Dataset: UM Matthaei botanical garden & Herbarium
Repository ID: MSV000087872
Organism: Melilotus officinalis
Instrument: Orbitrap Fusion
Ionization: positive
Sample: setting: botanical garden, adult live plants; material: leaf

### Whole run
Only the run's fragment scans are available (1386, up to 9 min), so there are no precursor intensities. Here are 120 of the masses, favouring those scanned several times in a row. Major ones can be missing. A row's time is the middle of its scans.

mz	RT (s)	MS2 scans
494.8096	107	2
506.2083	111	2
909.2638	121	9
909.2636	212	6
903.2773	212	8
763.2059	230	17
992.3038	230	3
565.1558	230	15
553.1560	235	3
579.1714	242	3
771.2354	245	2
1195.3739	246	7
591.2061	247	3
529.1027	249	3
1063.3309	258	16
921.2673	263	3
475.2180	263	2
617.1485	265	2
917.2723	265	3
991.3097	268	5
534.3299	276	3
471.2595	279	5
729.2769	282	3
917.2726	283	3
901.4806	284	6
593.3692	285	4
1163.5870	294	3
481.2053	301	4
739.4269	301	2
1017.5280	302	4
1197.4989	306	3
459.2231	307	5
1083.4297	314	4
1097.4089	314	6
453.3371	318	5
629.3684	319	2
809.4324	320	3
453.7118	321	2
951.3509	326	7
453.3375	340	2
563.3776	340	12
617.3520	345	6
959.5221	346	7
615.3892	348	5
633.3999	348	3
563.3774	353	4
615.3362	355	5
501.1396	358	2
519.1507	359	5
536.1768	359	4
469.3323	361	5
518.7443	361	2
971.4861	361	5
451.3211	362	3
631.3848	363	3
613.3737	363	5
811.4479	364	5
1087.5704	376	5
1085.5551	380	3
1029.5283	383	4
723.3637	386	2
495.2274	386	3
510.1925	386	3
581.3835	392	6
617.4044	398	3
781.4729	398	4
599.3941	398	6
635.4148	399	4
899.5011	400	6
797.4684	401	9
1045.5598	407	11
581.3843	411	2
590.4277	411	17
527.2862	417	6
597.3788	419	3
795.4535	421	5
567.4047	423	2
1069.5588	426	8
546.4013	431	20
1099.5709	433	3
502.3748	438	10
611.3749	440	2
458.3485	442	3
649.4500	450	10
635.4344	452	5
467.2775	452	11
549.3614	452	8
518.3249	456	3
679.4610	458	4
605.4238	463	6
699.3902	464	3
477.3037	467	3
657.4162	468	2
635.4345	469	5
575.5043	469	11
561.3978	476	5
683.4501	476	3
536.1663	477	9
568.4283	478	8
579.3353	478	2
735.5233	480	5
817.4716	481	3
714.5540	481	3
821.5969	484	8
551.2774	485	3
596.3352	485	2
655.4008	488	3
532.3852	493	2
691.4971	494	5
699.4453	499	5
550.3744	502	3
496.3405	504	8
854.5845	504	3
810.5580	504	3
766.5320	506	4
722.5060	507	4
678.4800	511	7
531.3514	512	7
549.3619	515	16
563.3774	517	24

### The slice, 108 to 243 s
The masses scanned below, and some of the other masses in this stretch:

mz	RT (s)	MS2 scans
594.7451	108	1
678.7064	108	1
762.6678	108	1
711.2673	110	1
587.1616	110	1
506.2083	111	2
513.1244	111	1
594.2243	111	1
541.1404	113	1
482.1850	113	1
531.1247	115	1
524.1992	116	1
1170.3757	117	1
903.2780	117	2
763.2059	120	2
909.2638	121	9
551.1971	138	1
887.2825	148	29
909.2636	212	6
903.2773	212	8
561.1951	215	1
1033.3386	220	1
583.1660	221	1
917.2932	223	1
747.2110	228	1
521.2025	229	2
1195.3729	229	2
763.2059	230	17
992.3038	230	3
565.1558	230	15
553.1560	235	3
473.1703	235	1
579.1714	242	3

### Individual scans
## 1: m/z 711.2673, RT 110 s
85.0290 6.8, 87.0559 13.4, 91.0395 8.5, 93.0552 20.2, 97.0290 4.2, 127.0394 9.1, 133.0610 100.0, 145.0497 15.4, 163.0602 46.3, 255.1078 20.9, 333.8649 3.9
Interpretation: By mass alone: 145.0497 C6H9O4+, 127.0394 C6H7O3+, 93.0552 C3H9O3+, 91.0395 C3H7O3+, 87.0559 C3H7N2O+, 85.0290 C4H5O2+.

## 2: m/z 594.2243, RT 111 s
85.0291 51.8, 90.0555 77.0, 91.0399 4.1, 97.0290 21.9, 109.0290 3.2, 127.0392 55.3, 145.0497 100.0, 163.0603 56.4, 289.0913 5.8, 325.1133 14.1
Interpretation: Ion formula C21H40NO18+; adduct and structure open. Estimated probability 0.93. Likely class: Organooxygen compounds.
Assigned peaks: 85.0291 = C4H5O2+; 91.0399 = C3H7O3+; 97.0290 = C5H5O2+; 127.0392 = C6H7O3+; 145.0497 = C6H9O4+; 163.0603 = C6H11O5+; 325.1133 = C12H21O10+

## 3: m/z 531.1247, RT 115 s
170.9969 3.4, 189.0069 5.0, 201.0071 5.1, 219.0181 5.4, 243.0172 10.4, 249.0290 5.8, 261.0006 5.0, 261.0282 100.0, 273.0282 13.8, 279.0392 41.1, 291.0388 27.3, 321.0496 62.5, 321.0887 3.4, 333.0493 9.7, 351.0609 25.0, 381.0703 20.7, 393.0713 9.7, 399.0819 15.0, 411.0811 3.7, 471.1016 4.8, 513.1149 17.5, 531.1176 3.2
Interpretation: Losses from the precursor: H2O to 513.1149, C5H8O4 to 399.0819, C6H12O6 to 351.0609. Candidate ion formulas, none certain: C16H29N4O12P2+ 0.36.

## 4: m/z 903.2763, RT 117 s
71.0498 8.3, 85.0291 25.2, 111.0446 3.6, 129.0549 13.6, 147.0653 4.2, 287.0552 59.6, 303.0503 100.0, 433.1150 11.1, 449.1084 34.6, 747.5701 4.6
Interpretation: [M+H]+ of C39H50O24: CC1OC(OCC2OC(Oc3c(-c4ccc(O)cc4)oc4cc(OC5OC(CO)C(O)C(O)C5OC5OC(C)C(O)C(O)C5O)cc(O)c4c3=O)C(O)C(O)C2O)C(O)C(O)C1O, or an isomer much like it. Estimated probability 0.94. Likely class: Flavonoids.
Assigned peaks: 71.0498 = C4H7O+; 85.0291 = C4H5O2+; 129.0549 = C6H9O3+; 147.0653 = C6H11O4+; 287.0552 = C15H11O6+; 303.0503 = C15H11O7+; 433.1150 = C21H21O10+; 449.1084 = C21H21O11+

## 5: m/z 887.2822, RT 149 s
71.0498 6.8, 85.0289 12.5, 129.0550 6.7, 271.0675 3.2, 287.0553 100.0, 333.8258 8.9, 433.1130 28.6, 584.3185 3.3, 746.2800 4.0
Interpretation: Tentatively Astrasikokioside I, CC1OC(OCC2OC(Oc3c(-c4ccc(O)cc4)oc4cc(OC5OC(C)C(O)C(O)C5O)cc(O)c4c3=O)C(OC3OC(C)C(O)C(O)C3O)C(O)C2O)C(O)C(O)C1O or a related isomer (C39H50O23, [M+H]+). Estimated probability 0.53. Likely class: Flavonoids.
Ranked candidates for C39H50O23 [M+H]+: Astrasikokioside I, CC1OC(OCC2OC(Oc3c(-c4ccc(O)cc4)oc4cc(OC5OC(C)C(O)C(O)C5O)cc(O)c4c3=O)C(OC3OC(C)C(O)C(O)C3O)C(O)C2O)C(O)C(O)C1O, p=27%; Kaempferol 3-isorhamninoside-7-rhamnoside, CC1OC(Oc2cc(O)c3c(=O)c(OC4OC(COC5OC(C)C(OC6OC(C)C(O)C(O)C6O)C(O)C5O)C(O)C(O)C4O)c(-c4ccc(O)cc4)oc3c2)C(O)C(O)C1O, p=7%; CC1OC(Oc2cc(O)c3c(=O)c(OC4OC(COC5OC(C)C(O)C(O)C5OC5OC(C)C(O)C(O)C5O)C(O)C(O)C4O)c(-c4ccc(O)cc4)oc3c2)C(O)C(O)C1O, p=4%; not listed, p=62%
Assigned peaks: 71.0498 = C4H7O+; 85.0289 = C4H5O2+; 129.0550 = C6H9O3+; 287.0553 = C15H11O6+; 433.1130 = C21H21O10+

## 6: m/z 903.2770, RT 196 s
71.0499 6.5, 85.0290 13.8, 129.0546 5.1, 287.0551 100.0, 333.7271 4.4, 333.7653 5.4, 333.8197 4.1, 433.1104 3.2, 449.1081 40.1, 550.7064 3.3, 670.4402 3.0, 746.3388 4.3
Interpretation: [M+H]+ of C39H50O24; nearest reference CC1OC(OCC2OC(Oc3c(-c4ccc(O)cc4)oc4cc(OC5OC(CO)C(O)C(O)C5OC5OC(C)C(O)C(O)C5O)cc(O)c4c3=O)C(O)C(O)C2O)C(O)C(O)C1O, or a close isomer. Belongs to Phenylpropanoids and polyketides / Flavonoids.
Assigned peaks: 71.0499 = C4H7O+; 85.0290 = C4H5O2+; 129.0546 = C6H9O3+; 287.0551 = C15H11O6+; 449.1081 = C21H21O11+

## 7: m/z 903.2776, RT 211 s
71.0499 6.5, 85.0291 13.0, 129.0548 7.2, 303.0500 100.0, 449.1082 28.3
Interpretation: [M+H]+ of C39H50O24: CC1OC(OCC2OC(Oc3c(-c4ccc(O)cc4)oc4cc(OC5OC(CO)C(O)C(O)C5OC5OC(C)C(O)C(O)C5O)cc(O)c4c3=O)C(O)C(O)C2O)C(O)C(O)C1O, or an isomer much like it. Estimated probability 0.96.
Assigned peaks: 71.0499 = C4H7O+; 85.0291 = C4H5O2+; 129.0548 = C6H9O3+; 303.0500 = C15H11O7+; 449.1082 = C21H21O11+

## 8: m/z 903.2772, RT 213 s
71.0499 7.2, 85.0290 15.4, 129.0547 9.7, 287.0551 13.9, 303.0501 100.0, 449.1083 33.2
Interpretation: [M+H]+ of C39H50O24: CC1OC(OCC2OC(Oc3c(-c4ccc(O)cc4)oc4cc(OC5OC(CO)C(O)C(O)C5OC5OC(C)C(O)C(O)C5O)cc(O)c4c3=O)C(O)C(O)C2O)C(O)C(O)C1O, or an isomer much like it. Estimated probability 0.96. Likely class: Flavonoids.
Assigned peaks: 71.0499 = C4H7O+; 85.0290 = C4H5O2+; 129.0547 = C6H9O3+; 287.0551 = C15H11O6+; 303.0501 = C15H11O7+; 449.1083 = C21H21O11+

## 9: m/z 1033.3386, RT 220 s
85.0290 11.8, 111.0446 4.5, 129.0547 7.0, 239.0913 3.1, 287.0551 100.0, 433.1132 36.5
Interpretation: Ion formula C45H61O27+; adduct and structure open. Estimated probability 0.94. Likely class: Flavonoids.
Assigned peaks: 85.0290 = C4H5O2+; 111.0446 = C6H7O2+; 129.0547 = C6H9O3+; 287.0551 = C15H11O6+; 433.1132 = C21H21O10+

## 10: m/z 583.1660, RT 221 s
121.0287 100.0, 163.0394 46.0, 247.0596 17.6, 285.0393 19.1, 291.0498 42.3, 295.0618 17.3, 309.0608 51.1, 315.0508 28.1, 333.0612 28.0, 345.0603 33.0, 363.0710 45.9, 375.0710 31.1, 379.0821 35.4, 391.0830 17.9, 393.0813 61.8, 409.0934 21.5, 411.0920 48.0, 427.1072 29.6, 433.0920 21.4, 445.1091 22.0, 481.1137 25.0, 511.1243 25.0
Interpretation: Ion C26H31O15+, likely [M+H]+ of C26H30O15; structure open. Estimated probability 0.99.
Ranked candidates for C26H30O15 [M+H]+: O=C(CC(=O)c1c(O)c(C2OCC(O)C(O)C2O)c(O)c(C2OC(CO)C(O)C(O)C2O)c1O)c1ccc(O)cc1, p=12%; not listed, p=88%
Assigned peaks: 121.0287 = C7H5O2+; 163.0394 = C9H7O3+; 285.0393 = C15H9O6+; 291.0498 = C14H11O7+; 295.0618 = C17H11O5+; 309.0608 = C14H13O8+; 315.0508 = C16H11O7+; 333.0612 = C16H13O8+; 345.0603 = C17H13O8+; 363.0710 = C17H15O9+; 375.0710 = C18H15O9+; 393.0813 = C18H17O10+; 411.0920 = C18H19O11+; 433.0920 = C24H17O8+; 481.1137 = C25H21O10+; 511.1243 = C26H23O11+

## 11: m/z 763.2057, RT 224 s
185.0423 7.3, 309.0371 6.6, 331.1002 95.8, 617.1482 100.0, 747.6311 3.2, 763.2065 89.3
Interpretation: Tentatively CC1OC(Oc2c(-c3ccc(O)cc3)oc3cc(OC4OC(CO)C(O)C(O)C4OC4OC(C)C(O)C(O)C4O)cc(O)c3c2=O)C(O)C(O)C1O or a related isomer (C33H40O19, [M+Na]+). Estimated probability 0.53. Likely class: Flavonoids.
Ranked candidates for C33H40O19 [M+Na]+: CC1OC(Oc2c(-c3ccc(O)cc3)oc3cc(OC4OC(CO)C(O)C(O)C4OC4OC(C)C(O)C(O)C4O)cc(O)c3c2=O)C(O)C(O)C1O, p=29%; Kaempferol-3-Glucoside-2''-Rhamnoside-7-Rhamnoside, CC1OC(Oc2cc(O)c3c(=O)c(OC4OC(CO)C(O)C(O)C4OC4OC(C)C(O)C(O)C4O)c(-c4ccc(O)cc4)oc3c2)C(O)C(O)C1O, p=23%; Kaempferol-3-O-robinoside-7-O-rhamnoside, CC1OC(OCC2OC(Oc3c(-c4ccc(O)cc4)oc4cc(OC5OC(C)C(O)C(O)C5O)cc(O)c4c3=O)C(O)C(O)C2O)C(O)C(O)C1O, p=19%; not listed, p=29%
Assigned peaks: 185.0423 = C6H10NaO5+; 309.0371 = C15H10NaO6+; 331.1002 = C12H20NaO9+; 617.1482 = C27H30NaO15+; 763.2065 = C33H40NaO19+ (precursor)

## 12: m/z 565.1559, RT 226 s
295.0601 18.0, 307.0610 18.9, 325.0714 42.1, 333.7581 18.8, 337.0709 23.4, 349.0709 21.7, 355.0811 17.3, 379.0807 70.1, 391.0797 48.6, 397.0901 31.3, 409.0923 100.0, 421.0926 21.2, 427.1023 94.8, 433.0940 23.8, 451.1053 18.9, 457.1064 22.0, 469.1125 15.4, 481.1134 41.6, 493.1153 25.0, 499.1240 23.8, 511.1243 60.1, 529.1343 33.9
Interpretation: Putatively Isoschaftoside (C26H28O14, [M+H]+): C1(c2c(O)c(C3OC(CO)C(O)C(O)C3O)c3oc(-c4ccc(O)cc4)cc(=O)c3c2O)OCC(O)C(O)C1O The isomer Schaftoside (O=c1cc(-c2ccc(O)cc2)oc2c(C3OCC(O)C(O)C3O)c(O)c(C3OC(CO)C(O)C(O)C3O)c(O)c12) fits about as well. Compound class: Flavonoids.
Assigned peaks: 295.0601 = C17H11O5+; 307.0610 = C18H11O5+; 325.0714 = C18H13O6+; 337.0709 = C19H13O6+; 355.0811 = C19H15O7+; 421.0926 = C23H17O8+; 427.1023 = C22H19O9+; 433.0940 = C24H17O8+; 481.1134 = C25H21O10+; 493.1153 = C26H21O10+; 499.1240 = C25H23O11+; 511.1243 = C26H23O11+ loss of 3 H2O; 529.1343 = C26H25O12+ loss of 2 H2O

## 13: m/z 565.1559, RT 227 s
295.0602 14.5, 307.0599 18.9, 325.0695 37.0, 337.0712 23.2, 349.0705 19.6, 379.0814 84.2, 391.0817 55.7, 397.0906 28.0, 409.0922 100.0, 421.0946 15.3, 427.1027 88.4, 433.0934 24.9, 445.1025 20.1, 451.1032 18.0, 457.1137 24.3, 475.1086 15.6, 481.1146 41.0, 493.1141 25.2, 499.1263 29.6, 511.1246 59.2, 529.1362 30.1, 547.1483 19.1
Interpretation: Level 2: Isoschaftoside | C26H28O14 | [M+H]+ | O=c1cc(-c2ccc(O)cc2)oc2c(C3OC(CO)C(O)C(O)C3O)c(O)c(C3OCC(O)C(O)C3O)c(O)c12 Could also be Schaftoside (O=c1cc(-c2ccc(O)cc2)oc2c(C3OCC(O)C(O)C3O)c(O)c(C3OC(CO)C(O)C(O)C3O)c(O)c12). Belongs to Phenylpropanoids and polyketides > Flavonoids.
Assigned peaks: 295.0602 = C17H11O5+; 307.0599 = C18H11O5+; 337.0712 = C19H13O6+; 427.1027 = C22H19O9+; 433.0934 = C24H17O8+; 451.1032 = C24H19O9+; 475.1086 = C19H23O14+ loss of C7H6; 481.1146 = C25H21O10+; 493.1141 = C26H21O10+; 511.1246 = C26H23O11+ loss of 3 H2O; 529.1362 = C26H25O12+ loss of 2 H2O

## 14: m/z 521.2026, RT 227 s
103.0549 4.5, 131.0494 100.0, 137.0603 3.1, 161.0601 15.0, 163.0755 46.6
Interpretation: Ion formula C26H33O11+; adduct and structure open. Estimated probability 1.00.
Assigned peaks: 103.0549 = C8H7+; 131.0494 = C9H7O+; 161.0601 = C10H9O2+; 163.0755 = C10H11O2+

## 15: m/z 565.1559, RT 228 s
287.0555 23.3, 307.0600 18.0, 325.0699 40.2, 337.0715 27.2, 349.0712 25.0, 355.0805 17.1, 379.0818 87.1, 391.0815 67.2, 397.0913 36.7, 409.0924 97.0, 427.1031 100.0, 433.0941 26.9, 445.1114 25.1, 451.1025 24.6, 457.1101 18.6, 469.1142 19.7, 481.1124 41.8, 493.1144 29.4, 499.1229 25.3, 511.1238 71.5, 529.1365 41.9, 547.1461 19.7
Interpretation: Putatively Isoschaftoside (C26H28O14, [M+H]+): O=c1cc(-c2ccc(O)cc2)oc2c(C3OC(CO)C(O)C(O)C3O)c(O)c(C3OCC(O)C(O)C3O)c(O)c12 Alternative with the same formula: Schaftoside (O=c1cc(-c2ccc(O)cc2)oc2c(C3OCC(O)C(O)C3O)c(O)c(C3OC(CO)C(O)C(O)C3O)c(O)c12).
Assigned peaks: 307.0600 = C18H11O5+; 337.0715 = C19H13O6+; 427.1031 = C22H19O9+; 433.0941 = C24H17O8+; 451.1025 = C24H19O9+; 469.1142 = C24H21O10+; 493.1144 = C26H21O10+; 511.1238 = C26H23O11+ loss of 3 H2O; 529.1365 = C26H25O12+ loss of 2 H2O

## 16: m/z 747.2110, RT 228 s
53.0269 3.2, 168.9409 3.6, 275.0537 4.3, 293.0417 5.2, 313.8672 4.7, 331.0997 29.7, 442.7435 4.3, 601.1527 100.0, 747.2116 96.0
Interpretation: Ion C33H40NaO18+, likely [M+Na]+ of C33H40O18; structure open. Estimated probability 0.71.
Ranked candidates for C33H40O18 [M+Na]+: CC1OC(Oc2cc(O)c3c(=O)c(-c4ccc(OC5OC(CO)C(O)C(O)C5OC5OC(C)C(O)C(O)C5O)cc4)coc3c2)C(O)C(O)C1O, p=10%; CC1OC(Oc2ccc3c(=O)c(OC4OC(CO)C(O)C(O)C4OC4OC(C)C(O)C(O)C4O)c(-c4ccc(O)cc4)oc3c2)C(O)C(O)C1O, p=5%; not listed, p=85%
Assigned peaks: 275.0537 = C12H12NaO6+; 331.0997 = C12H20NaO9+; 601.1527 = C27H30NaO14+; 747.2116 = C33H40NaO18+ (precursor)

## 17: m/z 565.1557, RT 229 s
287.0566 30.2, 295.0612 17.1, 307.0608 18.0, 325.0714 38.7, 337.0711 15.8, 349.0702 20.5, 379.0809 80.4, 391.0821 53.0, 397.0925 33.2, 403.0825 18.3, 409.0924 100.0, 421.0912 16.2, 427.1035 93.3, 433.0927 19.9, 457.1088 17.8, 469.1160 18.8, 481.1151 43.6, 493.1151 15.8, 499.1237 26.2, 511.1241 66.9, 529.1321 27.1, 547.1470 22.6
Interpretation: [M+H]+ of Isoschaftoside (C26H28O14); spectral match. O=c1cc(-c2ccc(O)cc2)oc2c(C3OC(CO)C(O)C(O)C3O)c(O)c(C3OCC(O)C(O)C3O)c(O)c12 Could also be Schaftoside (O=c1cc(-c2ccc(O)cc2)oc2c(C3OCC(O)C(O)C3O)c(O)c(C3OC(CO)C(O)C(O)C3O)c(O)c12). Belongs to Flavonoids.
Assigned peaks: 295.0612 = C17H11O5+; 307.0608 = C18H11O5+; 325.0714 = C18H13O6+; 337.0711 = C19H13O6+; 397.0925 = C21H17O8+; 403.0825 = C23H15O7+; 427.1035 = C22H19O9+; 433.0927 = C24H17O8+; 481.1151 = C25H21O10+; 493.1151 = C26H21O10+; 499.1237 = C25H23O11+; 511.1241 = C26H23O11+ loss of 3 H2O

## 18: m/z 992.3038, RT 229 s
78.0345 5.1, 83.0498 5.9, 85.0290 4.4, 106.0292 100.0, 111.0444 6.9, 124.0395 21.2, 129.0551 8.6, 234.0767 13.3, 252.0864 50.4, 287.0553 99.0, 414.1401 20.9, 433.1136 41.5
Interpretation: Ion formula C45H54NO24+; adduct and structure open. Estimated probability 0.91. Likely class: Flavonoids.
Assigned peaks: 78.0345 = C5H4N+; 83.0498 = C5H7O+; 85.0290 = C4H5O2+; 106.0292 = C6H4NO+; 111.0444 = C6H7O2+; 124.0395 = C6H6NO2+; 129.0551 = C6H9O3+; 234.0767 = C12H12NO4+; 252.0864 = C12H14NO5+; 287.0553 = C15H11O6+; 414.1401 = C18H24NO10+; 433.1136 = C21H21O10+

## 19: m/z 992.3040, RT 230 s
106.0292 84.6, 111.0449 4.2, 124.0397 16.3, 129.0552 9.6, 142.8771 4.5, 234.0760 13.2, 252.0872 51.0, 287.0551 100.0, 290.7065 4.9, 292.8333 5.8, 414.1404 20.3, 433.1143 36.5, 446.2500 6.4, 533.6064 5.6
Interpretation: Ion C45H54NO24+, likely [M+H]+ of C45H53NO24; structure open. Estimated probability 0.91. Likely class: Flavonoids.
Assigned peaks: 106.0292 = C6H4NO+; 111.0449 = C6H7O2+; 124.0397 = C6H6NO2+; 129.0552 = C6H9O3+; 234.0760 = C12H12NO4+; 252.0872 = C12H14NO5+; 287.0551 = C15H11O6+; 414.1404 = C18H24NO10+; 433.1143 = C21H21O10+; 446.2500 = C32H32NO+

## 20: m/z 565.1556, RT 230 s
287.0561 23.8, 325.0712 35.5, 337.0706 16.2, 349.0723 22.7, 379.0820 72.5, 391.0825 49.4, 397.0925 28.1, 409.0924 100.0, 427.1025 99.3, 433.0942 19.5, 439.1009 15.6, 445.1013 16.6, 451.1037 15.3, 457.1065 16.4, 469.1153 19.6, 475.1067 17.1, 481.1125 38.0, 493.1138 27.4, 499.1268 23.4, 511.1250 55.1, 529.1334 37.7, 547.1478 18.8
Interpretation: Putatively Isoschaftoside (C26H28O14, [M+H]+): O=c1cc(-c2ccc(O)cc2)oc2c(C3OC(CO)C(O)C(O)C3O)c(O)c(C3OCC(O)C(O)C3O)c(O)c12 The spectrum does not separate it from Schaftoside (O=c1cc(-c2ccc(O)cc2)oc2c(C3OCC(O)C(O)C3O)c(O)c(C3OC(CO)C(O)C(O)C3O)c(O)c12). Belongs to Phenylpropanoids and polyketides > Flavonoids.
Assigned peaks: 325.0712 = C18H13O6+; 337.0706 = C19H13O6+; 397.0925 = C21H17O8+; 427.1025 = C22H19O9+; 433.0942 = C24H17O8+; 451.1037 = C24H19O9+; 469.1153 = C24H21O10+; 481.1125 = C25H21O10+; 493.1138 = C26H21O10+; 511.1250 = C26H23O11+ loss of 3 H2O

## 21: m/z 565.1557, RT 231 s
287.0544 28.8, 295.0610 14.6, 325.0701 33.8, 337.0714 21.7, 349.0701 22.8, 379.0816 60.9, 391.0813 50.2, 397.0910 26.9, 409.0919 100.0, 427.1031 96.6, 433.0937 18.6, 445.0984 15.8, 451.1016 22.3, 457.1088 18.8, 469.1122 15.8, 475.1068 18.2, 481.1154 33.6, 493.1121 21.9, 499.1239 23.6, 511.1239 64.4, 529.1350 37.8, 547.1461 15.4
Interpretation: Neutral formula C26H28O14 ([M+H]+); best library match Isoschaftoside, SMILES c1(C2OCC(O)C(O)C2O)c(O)c(C2OC(CO)C(O)C(O)C2O)c2oc(-c3ccc(O)cc3)cc(=O)c2c1O. The spectrum does not separate it from Schaftoside (O=c1cc(-c2ccc(O)cc2)oc2c(C3OCC(O)C(O)C3O)c(O)c(C3OC(CO)C(O)C(O)C3O)c(O)c12).
Assigned peaks: 295.0610 = C17H11O5+; 337.0714 = C19H13O6+; 427.1031 = C22H19O9+; 433.0937 = C24H17O8+; 445.0984 = C18H21O13+; 481.1154 = C25H21O10+; 499.1239 = C25H23O11+; 511.1239 = C26H23O11+ loss of 3 H2O; 529.1350 = C26H25O12+ loss of 2 H2O

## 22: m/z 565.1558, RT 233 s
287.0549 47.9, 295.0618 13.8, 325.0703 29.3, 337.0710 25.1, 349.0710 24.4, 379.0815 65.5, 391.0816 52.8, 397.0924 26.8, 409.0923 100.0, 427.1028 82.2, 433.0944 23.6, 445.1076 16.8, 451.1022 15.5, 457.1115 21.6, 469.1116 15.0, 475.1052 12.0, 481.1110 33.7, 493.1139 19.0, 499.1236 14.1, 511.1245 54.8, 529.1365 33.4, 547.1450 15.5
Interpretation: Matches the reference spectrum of Isoschaftoside. Formula C26H28O14, ion [M+H]+, structure O=c1cc(-c2ccc(O)cc2)oc2c(C3OC(CO)C(O)C(O)C3O)c(O)c(C3OCC(O)C(O)C3O)c(O)c12. Could also be Schaftoside (O=c1cc(-c2ccc(O)cc2)oc2c(C3OCC(O)C(O)C3O)c(O)c(C3OC(CO)C(O)C(O)C3O)c(O)c12). Class: Flavonoids.
Assigned peaks: 337.0710 = C19H13O6+; 397.0924 = C21H17O8+; 427.1028 = C22H19O9+; 451.1022 = C24H19O9+; 493.1139 = C26H21O10+; 499.1236 = C25H23O11+; 511.1245 = C26H23O11+ loss of 3 H2O; 529.1365 = C26H25O12+ loss of 2 H2O

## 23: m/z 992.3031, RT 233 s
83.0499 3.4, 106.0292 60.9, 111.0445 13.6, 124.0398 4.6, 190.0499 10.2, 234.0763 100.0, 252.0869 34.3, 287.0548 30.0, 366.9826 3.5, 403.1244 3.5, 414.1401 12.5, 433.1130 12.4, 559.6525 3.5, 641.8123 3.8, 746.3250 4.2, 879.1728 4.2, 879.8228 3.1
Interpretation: Ion C45H54NO24+, likely [M+H]+ of C45H53NO24; structure open. Estimated probability 0.89.
Assigned peaks: 106.0292 = C6H4NO+; 111.0445 = C6H7O2+; 124.0398 = C6H6NO2+; 190.0499 = C10H8NO3+; 234.0763 = C12H12NO4+; 252.0869 = C12H14NO5+; 287.0548 = C15H11O6+; 414.1401 = C18H24NO10+; 433.1130 = C21H21O10+

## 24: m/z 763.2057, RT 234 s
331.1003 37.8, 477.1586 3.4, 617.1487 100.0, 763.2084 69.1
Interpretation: Ion formula C33H40NaO19+; adduct and structure open. Estimated probability 0.99.
Assigned peaks: 331.1003 = C12H20NaO9+; 617.1487 = C27H30NaO15+; 763.2084 = C33H40NaO19+ (precursor)

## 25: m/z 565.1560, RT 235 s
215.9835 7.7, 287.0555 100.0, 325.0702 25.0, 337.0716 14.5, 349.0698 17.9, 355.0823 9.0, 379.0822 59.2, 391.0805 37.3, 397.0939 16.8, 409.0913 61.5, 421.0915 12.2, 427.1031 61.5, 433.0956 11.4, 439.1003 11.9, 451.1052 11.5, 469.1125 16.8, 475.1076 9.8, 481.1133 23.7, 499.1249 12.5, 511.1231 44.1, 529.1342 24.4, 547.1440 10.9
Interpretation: [M+H]+ of C26H28O14: Isoschaftoside, O=c1cc(-c2ccc(O)cc2)oc2c(C3OC(CO)C(O)C(O)C3O)c(O)c(C3OCC(O)C(O)C3O)c(O)c12, or an isomer much like it. Estimated probability 0.93. Likely class: Flavonoids.
Ranked candidates for C26H28O14 [M+H]+: Isoschaftoside, O=c1cc(-c2ccc(O)cc2)oc2c(C3OC(CO)C(O)C(O)C3O)c(O)c(C3OCC(O)C(O)C3O)c(O)c12, p=31%; Schaftoside, O=c1cc(-c2ccc(O)cc2)oc2c(C3OCC(O)C(O)C3O)c(O)c(C3OC(CO)C(O)C(O)C3O)c(O)c12, p=27%; Apigenin 6-C-glucoside 8-C-arabinoside, O=c1cc(-c2ccc(O)cc2)oc2c(C3OC(CO)C(O)C3O)c(O)c(C3OC(CO)C(O)C(O)C3O)c(O)c12, p=4%; O=c1c(C2OCC(O)C(O)C2O)c(-c2ccc(O)cc2)oc2cc(O)c(C3OC(CO)C(O)C(O)C3O)c(O)c12, p=3%; not listed, p=35%
Assigned peaks: 287.0555 = C15H11O6+; 337.0716 = C19H13O6+; 355.0823 = C19H15O7+; 397.0939 = C21H17O8+; 421.0915 = C23H17O8+; 427.1031 = C22H19O9+; 469.1125 = C24H21O10+; 481.1133 = C25H21O10+; 499.1249 = C25H23O11+; 511.1231 = C26H23O11+ loss of 3 H2O; 529.1342 = C26H25O12+ loss of 2 H2O

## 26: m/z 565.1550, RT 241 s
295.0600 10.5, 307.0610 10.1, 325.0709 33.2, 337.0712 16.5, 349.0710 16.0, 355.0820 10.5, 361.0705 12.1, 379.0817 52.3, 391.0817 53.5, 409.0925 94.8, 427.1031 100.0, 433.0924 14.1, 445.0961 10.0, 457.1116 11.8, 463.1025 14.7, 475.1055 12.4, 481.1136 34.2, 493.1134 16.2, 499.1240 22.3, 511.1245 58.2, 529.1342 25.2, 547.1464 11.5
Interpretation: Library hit: Isoschaftoside; C26H28O14; [M+H]+; O=c1cc(-c2ccc(O)cc2)oc2c(C3OC(CO)C(O)C(O)C3O)c(O)c(C3OCC(O)C(O)C3O)c(O)c12. Alternative with the same formula: Schaftoside (O=c1cc(-c2ccc(O)cc2)oc2c(C3OCC(O)C(O)C3O)c(O)c(C3OC(CO)C(O)C(O)C3O)c(O)c12). (Flavonoids).
Assigned peaks: 295.0600 = C17H11O5+; 307.0610 = C18H11O5+; 325.0709 = C18H13O6+; 337.0712 = C19H13O6+; 355.0820 = C19H15O7+; 427.1031 = C22H19O9+; 433.0924 = C24H17O8+; 463.1025 = C25H19O9+; 481.1136 = C25H21O10+; 493.1134 = C26H21O10+; 499.1240 = C25H23O11+; 511.1245 = C26H23O11+ loss of 3 H2O; 529.1342 = C26H25O12+ loss of 2 H2O

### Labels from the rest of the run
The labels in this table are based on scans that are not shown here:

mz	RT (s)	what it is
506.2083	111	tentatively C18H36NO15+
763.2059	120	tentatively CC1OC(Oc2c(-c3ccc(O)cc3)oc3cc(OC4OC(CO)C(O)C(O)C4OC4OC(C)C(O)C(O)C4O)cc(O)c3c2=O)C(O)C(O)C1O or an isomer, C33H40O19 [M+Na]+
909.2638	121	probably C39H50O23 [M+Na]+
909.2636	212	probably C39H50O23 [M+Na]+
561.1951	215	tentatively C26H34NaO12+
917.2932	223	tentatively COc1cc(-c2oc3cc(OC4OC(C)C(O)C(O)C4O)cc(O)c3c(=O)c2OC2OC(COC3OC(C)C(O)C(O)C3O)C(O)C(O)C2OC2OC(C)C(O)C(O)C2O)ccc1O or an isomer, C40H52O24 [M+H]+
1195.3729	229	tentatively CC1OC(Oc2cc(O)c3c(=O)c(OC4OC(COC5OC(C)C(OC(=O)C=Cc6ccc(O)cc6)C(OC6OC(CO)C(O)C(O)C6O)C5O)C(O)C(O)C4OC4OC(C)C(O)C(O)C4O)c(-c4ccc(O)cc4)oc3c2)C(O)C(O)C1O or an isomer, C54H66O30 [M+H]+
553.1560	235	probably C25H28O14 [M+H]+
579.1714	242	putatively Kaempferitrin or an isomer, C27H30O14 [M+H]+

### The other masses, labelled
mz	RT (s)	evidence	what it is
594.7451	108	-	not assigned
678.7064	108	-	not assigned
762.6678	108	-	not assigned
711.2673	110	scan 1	not assigned
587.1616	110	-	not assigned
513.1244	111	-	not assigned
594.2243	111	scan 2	C21H40NO18+
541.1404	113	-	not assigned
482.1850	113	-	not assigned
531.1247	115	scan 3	not assigned
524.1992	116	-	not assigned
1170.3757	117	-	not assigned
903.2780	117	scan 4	CC1OC(OCC2OC(Oc3c(-c4ccc(O)cc4)oc4cc(OC5OC(CO)C(O)C(O)C5OC5OC(C)C(O)C(O)C5O)cc(O)c4c3=O)C(O)C(O)C2O)C(O)C(O)C1O or an isomer, C39H50O24 [M+H]+
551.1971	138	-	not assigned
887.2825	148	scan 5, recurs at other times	tentatively Astrasikokioside I or an isomer, C39H50O23 [M+H]+ (perhaps background, or a peak's tail)
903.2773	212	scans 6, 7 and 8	CC1OC(OCC2OC(Oc3c(-c4ccc(O)cc4)oc4cc(OC5OC(CO)C(O)C(O)C5OC5OC(C)C(O)C(O)C5O)cc(O)c4c3=O)C(O)C(O)C2O)C(O)C(O)C1O or an isomer, C39H50O24 [M+H]+
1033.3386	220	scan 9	C45H61O27+
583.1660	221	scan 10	probably C26H30O15 [M+H]+
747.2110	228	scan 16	probably C33H40O18 [M+Na]+
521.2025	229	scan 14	C26H33O11+
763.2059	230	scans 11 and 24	tentatively CC1OC(Oc2c(-c3ccc(O)cc3)oc3cc(OC4OC(CO)C(O)C(O)C4OC4OC(C)C(O)C(O)C4O)cc(O)c3c2=O)C(O)C(O)C1O or an isomer, C33H40O19 [M+Na]+
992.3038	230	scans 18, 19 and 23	probably C45H53NO24 [M+H]+
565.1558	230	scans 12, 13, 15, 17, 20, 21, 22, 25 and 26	putatively Isoschaftoside or an isomer, C26H28O14 [M+H]+
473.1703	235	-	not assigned